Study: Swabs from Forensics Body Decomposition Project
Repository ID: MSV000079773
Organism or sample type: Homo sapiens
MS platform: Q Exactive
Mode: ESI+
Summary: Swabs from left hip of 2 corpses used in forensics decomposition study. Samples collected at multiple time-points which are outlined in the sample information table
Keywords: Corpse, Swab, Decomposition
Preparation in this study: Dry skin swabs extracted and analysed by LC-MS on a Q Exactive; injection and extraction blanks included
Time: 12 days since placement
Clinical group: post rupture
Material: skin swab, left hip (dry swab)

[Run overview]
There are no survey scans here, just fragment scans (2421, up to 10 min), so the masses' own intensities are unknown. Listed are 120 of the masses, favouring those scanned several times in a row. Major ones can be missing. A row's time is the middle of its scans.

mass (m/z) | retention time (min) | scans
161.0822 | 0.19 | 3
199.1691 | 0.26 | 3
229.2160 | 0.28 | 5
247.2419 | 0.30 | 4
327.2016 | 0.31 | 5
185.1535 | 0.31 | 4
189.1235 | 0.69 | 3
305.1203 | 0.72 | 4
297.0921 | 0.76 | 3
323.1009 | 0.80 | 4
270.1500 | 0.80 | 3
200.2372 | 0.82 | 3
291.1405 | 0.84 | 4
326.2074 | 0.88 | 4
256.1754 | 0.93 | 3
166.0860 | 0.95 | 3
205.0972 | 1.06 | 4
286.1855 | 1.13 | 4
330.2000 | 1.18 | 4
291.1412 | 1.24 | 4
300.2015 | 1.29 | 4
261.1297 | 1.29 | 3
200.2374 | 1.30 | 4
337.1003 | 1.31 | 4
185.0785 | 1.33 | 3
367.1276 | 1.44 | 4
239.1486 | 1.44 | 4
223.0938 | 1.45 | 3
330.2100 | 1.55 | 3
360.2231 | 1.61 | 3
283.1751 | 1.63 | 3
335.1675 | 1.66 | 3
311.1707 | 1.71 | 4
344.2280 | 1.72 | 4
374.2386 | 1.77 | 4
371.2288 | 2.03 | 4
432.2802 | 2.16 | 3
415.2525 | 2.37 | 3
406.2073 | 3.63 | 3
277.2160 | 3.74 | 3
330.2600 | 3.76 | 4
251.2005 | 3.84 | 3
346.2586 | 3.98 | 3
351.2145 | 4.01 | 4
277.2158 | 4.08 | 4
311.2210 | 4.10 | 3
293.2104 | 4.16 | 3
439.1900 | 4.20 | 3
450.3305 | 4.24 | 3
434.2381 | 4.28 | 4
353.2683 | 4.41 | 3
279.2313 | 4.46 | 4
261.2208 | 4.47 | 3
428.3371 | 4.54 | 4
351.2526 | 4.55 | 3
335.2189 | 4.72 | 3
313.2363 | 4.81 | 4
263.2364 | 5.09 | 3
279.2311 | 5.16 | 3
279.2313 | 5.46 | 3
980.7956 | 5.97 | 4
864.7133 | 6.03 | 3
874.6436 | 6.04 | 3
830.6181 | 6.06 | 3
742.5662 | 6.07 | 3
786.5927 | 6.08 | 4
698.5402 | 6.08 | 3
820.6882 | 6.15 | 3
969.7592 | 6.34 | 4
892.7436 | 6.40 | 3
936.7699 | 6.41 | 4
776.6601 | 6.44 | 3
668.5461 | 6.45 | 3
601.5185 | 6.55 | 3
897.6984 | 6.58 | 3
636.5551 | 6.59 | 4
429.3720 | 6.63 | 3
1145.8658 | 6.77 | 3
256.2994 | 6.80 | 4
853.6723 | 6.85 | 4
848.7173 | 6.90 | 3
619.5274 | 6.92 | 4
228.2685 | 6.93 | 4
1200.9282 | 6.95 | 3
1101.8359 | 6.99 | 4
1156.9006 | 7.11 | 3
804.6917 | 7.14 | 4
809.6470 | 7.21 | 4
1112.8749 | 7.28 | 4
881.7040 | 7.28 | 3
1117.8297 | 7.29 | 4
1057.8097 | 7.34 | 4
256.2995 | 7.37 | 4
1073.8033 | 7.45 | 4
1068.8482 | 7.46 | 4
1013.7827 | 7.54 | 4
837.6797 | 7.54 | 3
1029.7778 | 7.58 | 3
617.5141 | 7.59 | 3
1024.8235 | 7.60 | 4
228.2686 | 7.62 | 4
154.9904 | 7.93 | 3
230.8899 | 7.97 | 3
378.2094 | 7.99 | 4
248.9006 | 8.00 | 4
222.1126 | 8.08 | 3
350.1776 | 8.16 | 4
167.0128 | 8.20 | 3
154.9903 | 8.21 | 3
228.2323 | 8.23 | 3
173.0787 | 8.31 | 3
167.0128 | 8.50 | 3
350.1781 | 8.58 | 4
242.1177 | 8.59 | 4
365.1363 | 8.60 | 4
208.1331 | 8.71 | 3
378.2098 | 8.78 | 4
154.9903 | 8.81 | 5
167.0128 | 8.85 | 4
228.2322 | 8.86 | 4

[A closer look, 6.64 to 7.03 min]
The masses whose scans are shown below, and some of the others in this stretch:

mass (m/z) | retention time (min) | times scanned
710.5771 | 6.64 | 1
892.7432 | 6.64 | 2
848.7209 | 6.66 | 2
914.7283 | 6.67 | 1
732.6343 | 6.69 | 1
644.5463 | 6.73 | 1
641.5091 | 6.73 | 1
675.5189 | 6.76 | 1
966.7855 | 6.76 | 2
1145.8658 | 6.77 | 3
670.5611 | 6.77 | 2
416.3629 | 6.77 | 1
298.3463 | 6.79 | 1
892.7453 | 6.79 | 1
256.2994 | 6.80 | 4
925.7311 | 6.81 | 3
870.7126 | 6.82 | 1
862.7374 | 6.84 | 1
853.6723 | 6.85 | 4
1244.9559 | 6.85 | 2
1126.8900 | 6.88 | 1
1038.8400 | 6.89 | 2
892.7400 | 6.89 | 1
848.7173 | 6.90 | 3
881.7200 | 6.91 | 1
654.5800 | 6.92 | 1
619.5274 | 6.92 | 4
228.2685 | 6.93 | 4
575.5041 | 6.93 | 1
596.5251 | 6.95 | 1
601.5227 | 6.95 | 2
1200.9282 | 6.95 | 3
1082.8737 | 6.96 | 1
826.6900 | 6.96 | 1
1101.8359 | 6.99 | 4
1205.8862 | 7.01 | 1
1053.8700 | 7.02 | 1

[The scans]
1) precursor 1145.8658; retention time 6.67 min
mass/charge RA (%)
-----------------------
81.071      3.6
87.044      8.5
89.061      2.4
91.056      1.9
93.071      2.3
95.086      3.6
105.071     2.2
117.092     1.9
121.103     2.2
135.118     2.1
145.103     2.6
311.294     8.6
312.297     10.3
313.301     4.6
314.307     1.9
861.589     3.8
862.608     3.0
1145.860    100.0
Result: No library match. No formula scored well. Small ions: 117.092 C6H13O2+, 95.086 C7H11+, 87.044 C4H7O2+.

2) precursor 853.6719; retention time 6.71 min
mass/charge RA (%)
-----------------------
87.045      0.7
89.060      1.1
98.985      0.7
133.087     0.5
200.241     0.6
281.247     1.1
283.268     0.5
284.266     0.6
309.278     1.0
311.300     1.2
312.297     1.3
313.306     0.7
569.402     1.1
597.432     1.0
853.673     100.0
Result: Tentative composition C48H94NaO10+. A better scan would help confirm this.

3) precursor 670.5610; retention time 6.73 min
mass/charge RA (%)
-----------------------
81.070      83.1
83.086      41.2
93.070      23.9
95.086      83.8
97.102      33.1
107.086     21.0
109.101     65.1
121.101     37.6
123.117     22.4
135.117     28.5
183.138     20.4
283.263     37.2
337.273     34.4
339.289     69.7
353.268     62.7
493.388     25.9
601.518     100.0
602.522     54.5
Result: Ion formula C39H76NO7+; adduct and structure open.
Peak assignments:
  81.070 = C6H9+
  83.086 = C6H11+
  93.070 = C7H9+
  95.086 = C7H11+
  97.102 = C7H13+
  107.086 = C8H11+
  109.101 = C8H13+
  123.117 = C9H15+
  135.117 = C10H15+
  183.138 = C11H19O2+
  283.263 = C18H35O2+
  337.273 = C21H37O3+
  339.289 = C21H39O3+
  353.268 = C21H37O4+

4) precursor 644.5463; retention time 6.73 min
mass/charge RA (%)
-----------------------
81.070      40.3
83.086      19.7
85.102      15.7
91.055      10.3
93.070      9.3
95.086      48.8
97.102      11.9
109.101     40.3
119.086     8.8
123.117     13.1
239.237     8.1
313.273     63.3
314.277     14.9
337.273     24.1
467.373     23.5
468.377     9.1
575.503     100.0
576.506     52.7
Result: Ion formula C37H74NO7+; adduct and structure open.
Peak assignments:
  81.070 = C6H9+
  83.086 = C6H11+
  85.102 = C6H13+
  91.055 = C7H7+
  93.070 = C7H9+
  95.086 = C7H11+
  97.102 = C7H13+
  109.101 = C8H13+
  119.086 = C9H11+
  123.117 = C9H15+
  239.237 = C16H31O+
  313.273 = C19H37O3+
  337.273 = C21H37O3+

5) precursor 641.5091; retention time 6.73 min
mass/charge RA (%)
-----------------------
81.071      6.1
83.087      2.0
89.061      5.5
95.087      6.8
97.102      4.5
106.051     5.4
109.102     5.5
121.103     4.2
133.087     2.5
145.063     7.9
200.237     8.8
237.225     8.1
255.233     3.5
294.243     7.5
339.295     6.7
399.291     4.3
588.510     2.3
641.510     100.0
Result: Ion formula C39H70NaO5+; adduct and structure open. This ion alone may not settle the call.

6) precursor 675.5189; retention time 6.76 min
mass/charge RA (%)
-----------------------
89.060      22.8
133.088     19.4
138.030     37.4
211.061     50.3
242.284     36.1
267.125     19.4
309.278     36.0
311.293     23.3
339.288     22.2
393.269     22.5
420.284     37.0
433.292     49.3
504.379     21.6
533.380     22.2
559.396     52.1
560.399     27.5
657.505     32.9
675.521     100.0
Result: Tentative composition C39H72NaO7+.
Peak assignments:
  138.030 = C7H6O3+•
  211.061 = C10H11O5+
  433.292 = C24H42NaO5+
  533.380 = C30H54NaO6+
  559.396 = C32H56NaO6+
  657.505 = C39H70NaO6+ (H2O lost)
  675.521 = C39H72NaO7+ (precursor)

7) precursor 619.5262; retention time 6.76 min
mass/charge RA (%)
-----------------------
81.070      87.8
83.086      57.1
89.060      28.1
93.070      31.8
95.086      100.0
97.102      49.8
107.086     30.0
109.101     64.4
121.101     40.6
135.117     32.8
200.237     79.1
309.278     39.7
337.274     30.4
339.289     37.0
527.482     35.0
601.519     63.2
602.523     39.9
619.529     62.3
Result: C39H71O5+; most likely C39H70O5 as [M+H]+. No structure assigned.
Peak assignments:
  81.070 = C6H9+
  83.086 = C6H11+
  93.070 = C7H9+
  95.086 = C7H11+
  97.102 = C7H13+
  107.086 = C8H11+
  109.101 = C8H13+
  135.117 = C10H15+
  309.278 = C20H37O2+
  337.274 = C21H37O3+
  339.289 = C21H39O3+
  527.482 = C36H63O2+ (C3H8O3 lost)
  601.519 = C39H69O4+ (H2O lost)
  619.529 = C39H71O5+ (precursor)

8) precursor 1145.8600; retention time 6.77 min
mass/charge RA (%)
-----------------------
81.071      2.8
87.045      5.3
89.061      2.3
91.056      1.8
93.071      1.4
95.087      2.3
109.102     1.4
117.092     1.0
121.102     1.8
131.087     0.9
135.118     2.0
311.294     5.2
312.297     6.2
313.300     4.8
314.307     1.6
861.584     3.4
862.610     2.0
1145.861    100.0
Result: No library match. No formula scored well. Small ions: 109.102 C8H13+, 93.071 C7H9+, 87.045 C4H7O2+.

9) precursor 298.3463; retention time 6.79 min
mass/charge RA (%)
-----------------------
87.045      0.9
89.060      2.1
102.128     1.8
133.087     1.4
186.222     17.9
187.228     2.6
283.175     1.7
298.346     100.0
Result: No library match. Candidate ion formulas, none certain: C20H44N+, score 0.69. Assuming C20H44N+: peaks explained: 186.222 C12H28N+, 102.128 C6H16N+.

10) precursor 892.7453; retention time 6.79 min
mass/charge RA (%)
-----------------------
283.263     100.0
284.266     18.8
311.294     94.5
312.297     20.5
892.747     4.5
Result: Likely CCCCCCCCCCCCCCCCCC(=O)OCCOCCOCCOCCOCCOCCOCCOCCOC(=O)CCCCCCCCCCCCCCC or a close isomer (C50H98O11, [M+NH4]+). Likely class: Glycerolipids.
Peak assignments:
  283.263 = C18H35O2+
  311.294 = C20H39O2+
  892.747 = C50H102NO11+ (precursor)

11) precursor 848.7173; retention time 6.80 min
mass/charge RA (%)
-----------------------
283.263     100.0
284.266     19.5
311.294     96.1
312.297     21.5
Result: Likely CCCCCCCCCCCCCCCCCC(=O)OCCOCCOCCOCCOCCOCCOCCOC(=O)CCCCCCCCCCCCCCC or a close isomer (C48H94O10, [M+NH4]+). Likely class: Glycerolipids.
Peak assignments:
  283.263 = C18H35O2+
  311.294 = C20H39O2+

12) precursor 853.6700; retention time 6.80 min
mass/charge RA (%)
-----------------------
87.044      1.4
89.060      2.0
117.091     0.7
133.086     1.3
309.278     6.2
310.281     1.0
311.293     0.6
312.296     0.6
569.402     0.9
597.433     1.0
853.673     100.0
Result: Elutes with scan 11, and together they fit one molecule, C48H94O10, as [M+NH4]+ there and [M+Na]+ here. [M+Na]+ of C48H94O10; a weak lead is CCCCCCCCCCCCCCCCCC(=O)OCCOCCOCCOCCOCCOCCOCCOC(=O)CCCCCCCCCCCCCCC or something close to it. A better scan would help confirm this.
Peak assignments:
  87.044 = C4H7O2+
  117.091 = C6H13O2+
  569.402 = C30H58NaO8+
  597.433 = C32H62NaO8+
  853.673 = C48H94NaO10+ (precursor)

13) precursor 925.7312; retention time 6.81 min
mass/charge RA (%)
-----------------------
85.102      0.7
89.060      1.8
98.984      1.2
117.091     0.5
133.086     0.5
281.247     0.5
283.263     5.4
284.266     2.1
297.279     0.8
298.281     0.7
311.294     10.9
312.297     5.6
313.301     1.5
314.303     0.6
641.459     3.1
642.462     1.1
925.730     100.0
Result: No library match. No formula scored well. Small ions: 117.091 C6H13O2+, 89.060 C4H9O2+, 85.102 C6H13+.

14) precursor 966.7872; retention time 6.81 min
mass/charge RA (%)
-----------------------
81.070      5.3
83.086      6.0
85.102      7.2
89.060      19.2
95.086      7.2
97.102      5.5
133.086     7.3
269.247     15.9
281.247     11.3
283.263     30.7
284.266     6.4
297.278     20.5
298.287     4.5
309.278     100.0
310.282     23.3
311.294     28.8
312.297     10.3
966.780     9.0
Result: Tentative composition C57H109NO8P+.
Peak assignments:
  81.070 = C6H9+
  83.086 = C6H11+
  85.102 = C6H13+
  95.086 = C7H11+
  97.102 = C7H13+
  269.247 = C17H33O2+
  281.247 = C18H33O2+
  283.263 = C18H35O2+
  297.278 = C19H37O2+
  309.278 = C20H37O2+
  311.294 = C20H39O2+
  966.780 = C57H109NO8P+ (precursor)

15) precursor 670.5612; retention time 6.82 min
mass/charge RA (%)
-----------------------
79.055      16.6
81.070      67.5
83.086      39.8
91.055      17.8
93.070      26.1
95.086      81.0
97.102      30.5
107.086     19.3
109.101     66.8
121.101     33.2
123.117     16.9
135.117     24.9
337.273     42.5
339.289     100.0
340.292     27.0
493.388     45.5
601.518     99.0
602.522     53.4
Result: Tentative composition C39H76NO7+.
Peak assignments:
  79.055 = C6H7+
  81.070 = C6H9+
  83.086 = C6H11+
  91.055 = C7H7+
  93.070 = C7H9+
  95.086 = C7H11+
  97.102 = C7H13+
  107.086 = C8H11+
  109.101 = C8H13+
  123.117 = C9H15+
  135.117 = C10H15+
  337.273 = C21H37O3+
  339.289 = C21H39O3+

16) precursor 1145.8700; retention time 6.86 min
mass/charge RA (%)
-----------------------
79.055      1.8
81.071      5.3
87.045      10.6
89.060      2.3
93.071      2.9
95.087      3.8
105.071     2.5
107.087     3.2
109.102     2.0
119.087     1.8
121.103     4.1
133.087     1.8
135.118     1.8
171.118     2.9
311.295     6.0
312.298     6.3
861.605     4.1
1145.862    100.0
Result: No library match. No formula scored well. Small ions: 93.071 C7H9+, 89.060 C4H9O2+, 87.045 C4H7O2+.

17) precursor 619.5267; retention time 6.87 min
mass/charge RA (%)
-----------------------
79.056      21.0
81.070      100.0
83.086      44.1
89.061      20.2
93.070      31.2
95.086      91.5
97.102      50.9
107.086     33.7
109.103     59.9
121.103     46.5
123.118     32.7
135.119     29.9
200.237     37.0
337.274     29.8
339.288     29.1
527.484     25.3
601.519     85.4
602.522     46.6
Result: C39H71O5+; most likely C39H70O5 as [M+H]+. No structure assigned.

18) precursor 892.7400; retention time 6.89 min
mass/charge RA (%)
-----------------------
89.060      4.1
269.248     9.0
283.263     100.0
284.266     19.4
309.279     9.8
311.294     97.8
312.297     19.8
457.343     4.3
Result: Likely CCCCCCCCCCCCCCCCCC(=O)OCCOCCOCCOCCOCCOCCOCCOCCOC(=O)CCCCCCCCCCCCCCC or a close isomer (C50H98O11, [M+NH4]+). Likely class: Glycerolipids.
Peak assignments:
  269.248 = C17H33O2+
  283.263 = C18H35O2+
  309.279 = C20H37O2+
  311.294 = C20H39O2+

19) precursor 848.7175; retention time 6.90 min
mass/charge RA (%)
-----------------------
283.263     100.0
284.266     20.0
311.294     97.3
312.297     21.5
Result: Likely CCCCCCCCCCCCCCCCCC(=O)OCCOCCOCCOCCOCCOCCOCCOC(=O)CCCCCCCCCCCCCCC or a close isomer (C48H94O10, [M+NH4]+). Likely class: Glycerolipids.
Peak assignments:
  283.263 = C18H35O2+
  311.294 = C20H39O2+

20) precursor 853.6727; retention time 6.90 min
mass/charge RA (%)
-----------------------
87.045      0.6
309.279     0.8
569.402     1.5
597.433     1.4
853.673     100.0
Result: Comes out with scan 11, and the two masses fit one molecule, C48H94O10, as [M+NH4]+ there and [M+Na]+ here. [M+Na]+ of C48H94O10; a weak lead is CCCCCCCCCCCCCCCCCC(=O)OCCOCCOCCOCCOCCOCCOCCOC(=O)CCCCCCCCCCCCCCC or something close to it. A better scan would help confirm this.
Peak assignments:
  87.045 = C4H7O2+
  309.279 = C20H37O2+
  569.402 = C30H58NaO8+
  597.433 = C32H62NaO8+
  853.673 = C48H94NaO10+ (precursor)

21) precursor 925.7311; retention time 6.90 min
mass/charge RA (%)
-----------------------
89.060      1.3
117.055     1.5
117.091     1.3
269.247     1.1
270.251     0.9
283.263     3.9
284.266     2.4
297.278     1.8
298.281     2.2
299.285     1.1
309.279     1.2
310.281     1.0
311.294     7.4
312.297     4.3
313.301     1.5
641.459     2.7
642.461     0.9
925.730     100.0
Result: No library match. No formula scored well. Small ions: 117.091 C6H13O2+, 117.055 C5H9O3+, 89.060 C4H9O2+.

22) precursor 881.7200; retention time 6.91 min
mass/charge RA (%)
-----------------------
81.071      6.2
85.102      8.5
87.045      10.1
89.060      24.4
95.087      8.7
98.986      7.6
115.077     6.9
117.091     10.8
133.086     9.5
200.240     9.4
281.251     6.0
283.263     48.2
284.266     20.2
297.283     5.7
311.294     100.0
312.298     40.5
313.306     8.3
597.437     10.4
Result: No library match. No formula scored well. Small ions: 89.060 C4H9O2+.

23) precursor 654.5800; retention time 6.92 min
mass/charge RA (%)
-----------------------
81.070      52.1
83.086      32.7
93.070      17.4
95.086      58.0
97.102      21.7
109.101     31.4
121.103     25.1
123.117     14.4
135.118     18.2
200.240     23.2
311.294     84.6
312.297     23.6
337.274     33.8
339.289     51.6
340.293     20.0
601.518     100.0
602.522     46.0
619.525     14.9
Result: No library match. No formula scored well. Small ions: 123.117 C9H15+, 109.101 C8H13+, 97.102 C7H13+, 95.086 C7H11+, 93.070 C7H9+, 83.086 C6H11+, 81.070 C6H9+.

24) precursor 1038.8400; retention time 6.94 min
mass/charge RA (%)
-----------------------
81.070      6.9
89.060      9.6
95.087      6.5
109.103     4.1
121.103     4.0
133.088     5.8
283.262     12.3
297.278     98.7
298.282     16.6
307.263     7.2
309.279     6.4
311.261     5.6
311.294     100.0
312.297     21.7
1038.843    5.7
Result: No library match. No formula scored well. Small ions: 89.060 C4H9O2+, 81.070 C6H9+.

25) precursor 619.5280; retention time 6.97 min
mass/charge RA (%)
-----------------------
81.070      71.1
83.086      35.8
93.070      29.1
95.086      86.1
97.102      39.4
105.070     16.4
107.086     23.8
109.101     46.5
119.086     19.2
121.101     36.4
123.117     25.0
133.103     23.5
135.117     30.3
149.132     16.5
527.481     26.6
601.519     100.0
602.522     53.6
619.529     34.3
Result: Tentative composition C39H71O5+.
Peak assignments:
  81.070 = C6H9+
  83.086 = C6H11+
  93.070 = C7H9+
  95.086 = C7H11+
  97.102 = C7H13+
  105.070 = C8H9+
  107.086 = C8H11+
  109.101 = C8H13+
  119.086 = C9H11+
  123.117 = C9H15+
  135.117 = C10H15+
  149.132 = C11H17+
  527.481 = C36H63O2+ (C3H8O3 lost)
  601.519 = C39H69O4+ (H2O lost)
  619.529 = C39H71O5+ (precursor)

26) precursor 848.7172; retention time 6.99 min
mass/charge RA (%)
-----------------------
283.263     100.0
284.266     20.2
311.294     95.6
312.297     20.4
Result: Likely CCCCCCCCCCCCCCCCCC(=O)OCCOCCOCCOCCOCCOCCOCCOC(=O)CCCCCCCCCCCCCCC or a close isomer (C48H94O10, [M+NH4]+). Likely class: Glycerolipids.
Peak assignments:
  283.263 = C18H35O2+
  311.294 = C20H39O2+

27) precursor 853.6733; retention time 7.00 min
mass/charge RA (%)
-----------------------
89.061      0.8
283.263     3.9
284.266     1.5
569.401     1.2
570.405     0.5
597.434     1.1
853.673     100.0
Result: Elutes with scan 11, and the two masses fit one molecule, C48H94O10, as [M+NH4]+ there and [M+Na]+ here. [M+Na]+ of C48H94O10; a weak lead is CCCCCCCCCCCCCCCCCC(=O)OCCOCCOCCOCCOCCOCCOCCOC(=O)CCCCCCCCCCCCCCC or something close to it.
Peak assignments:
  283.263 = C18H35O2+
  569.401 = C30H58NaO8+
  597.434 = C32H62NaO8+
  853.673 = C48H94NaO10+ (precursor)

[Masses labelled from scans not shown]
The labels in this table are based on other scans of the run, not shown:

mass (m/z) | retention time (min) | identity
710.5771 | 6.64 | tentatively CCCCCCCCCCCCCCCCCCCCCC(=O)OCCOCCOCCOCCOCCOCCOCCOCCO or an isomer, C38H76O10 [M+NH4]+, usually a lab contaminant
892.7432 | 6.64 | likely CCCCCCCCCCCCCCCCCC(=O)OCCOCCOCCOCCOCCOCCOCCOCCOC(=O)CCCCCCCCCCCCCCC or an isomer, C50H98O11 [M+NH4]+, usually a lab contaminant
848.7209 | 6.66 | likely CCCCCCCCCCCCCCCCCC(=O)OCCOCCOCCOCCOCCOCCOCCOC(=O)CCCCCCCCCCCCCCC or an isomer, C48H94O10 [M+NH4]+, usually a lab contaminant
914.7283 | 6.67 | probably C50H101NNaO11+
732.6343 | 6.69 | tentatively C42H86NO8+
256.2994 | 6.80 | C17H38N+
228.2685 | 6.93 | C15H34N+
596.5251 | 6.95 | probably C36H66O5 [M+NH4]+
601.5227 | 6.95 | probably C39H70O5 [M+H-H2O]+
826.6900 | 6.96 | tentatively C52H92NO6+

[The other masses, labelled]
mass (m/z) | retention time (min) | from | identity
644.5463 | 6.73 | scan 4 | C37H74NO7+
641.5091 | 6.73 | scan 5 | probably C39H70NaO5+
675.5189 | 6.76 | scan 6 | tentatively C39H72NaO7+
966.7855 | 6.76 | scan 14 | tentatively C57H109NO8P+
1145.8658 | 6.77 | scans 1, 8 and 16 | unknown
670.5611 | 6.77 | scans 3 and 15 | C39H76NO7+
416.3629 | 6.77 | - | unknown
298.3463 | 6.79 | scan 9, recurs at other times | unknown (perhaps background, or a peak's tail)
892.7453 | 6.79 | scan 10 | likely CCCCCCCCCCCCCCCCCC(=O)OCCOCCOCCOCCOCCOCCOCCOCCOC(=O)CCCCCCCCCCCCCCC or an isomer, C50H98O11 [M+NH4]+, usually a lab contaminant
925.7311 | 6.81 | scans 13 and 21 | unknown
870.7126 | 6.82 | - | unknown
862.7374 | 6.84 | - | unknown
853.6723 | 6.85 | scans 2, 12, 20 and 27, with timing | probably [M+Na]+ of the molecule that gives 848.7173 (C48H94O10), usually a lab contaminant
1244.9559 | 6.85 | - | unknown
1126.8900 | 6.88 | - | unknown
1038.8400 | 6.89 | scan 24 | unknown
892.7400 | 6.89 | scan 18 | likely CCCCCCCCCCCCCCCCCC(=O)OCCOCCOCCOCCOCCOCCOCCOCCOC(=O)CCCCCCCCCCCCCCC or an isomer, C50H98O11 [M+NH4]+, usually a lab contaminant
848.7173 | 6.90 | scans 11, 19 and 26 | likely CCCCCCCCCCCCCCCCCC(=O)OCCOCCOCCOCCOCCOCCOCCOC(=O)CCCCCCCCCCCCCCC or an isomer, C48H94O10 [M+NH4]+, usually a lab contaminant
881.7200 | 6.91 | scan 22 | unknown
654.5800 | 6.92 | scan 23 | unknown
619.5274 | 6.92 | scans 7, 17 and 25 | probably C39H70O5 [M+H]+
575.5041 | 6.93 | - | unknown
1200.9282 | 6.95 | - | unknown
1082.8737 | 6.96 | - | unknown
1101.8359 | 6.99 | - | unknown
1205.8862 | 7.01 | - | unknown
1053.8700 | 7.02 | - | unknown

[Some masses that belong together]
- At 6.90 min, 2 masses probably come from one molecule, likely CCCCCCCCCCCCCCCCCC(=O)OCCOCCOCCOCCOCCOCCOCCOC(=O)CCCCCCCCCCCCCCC or an isomer (C48H94O10), usually a lab contaminant: 848.7173 [M+NH4]+ and 853.6723 [M+Na]+.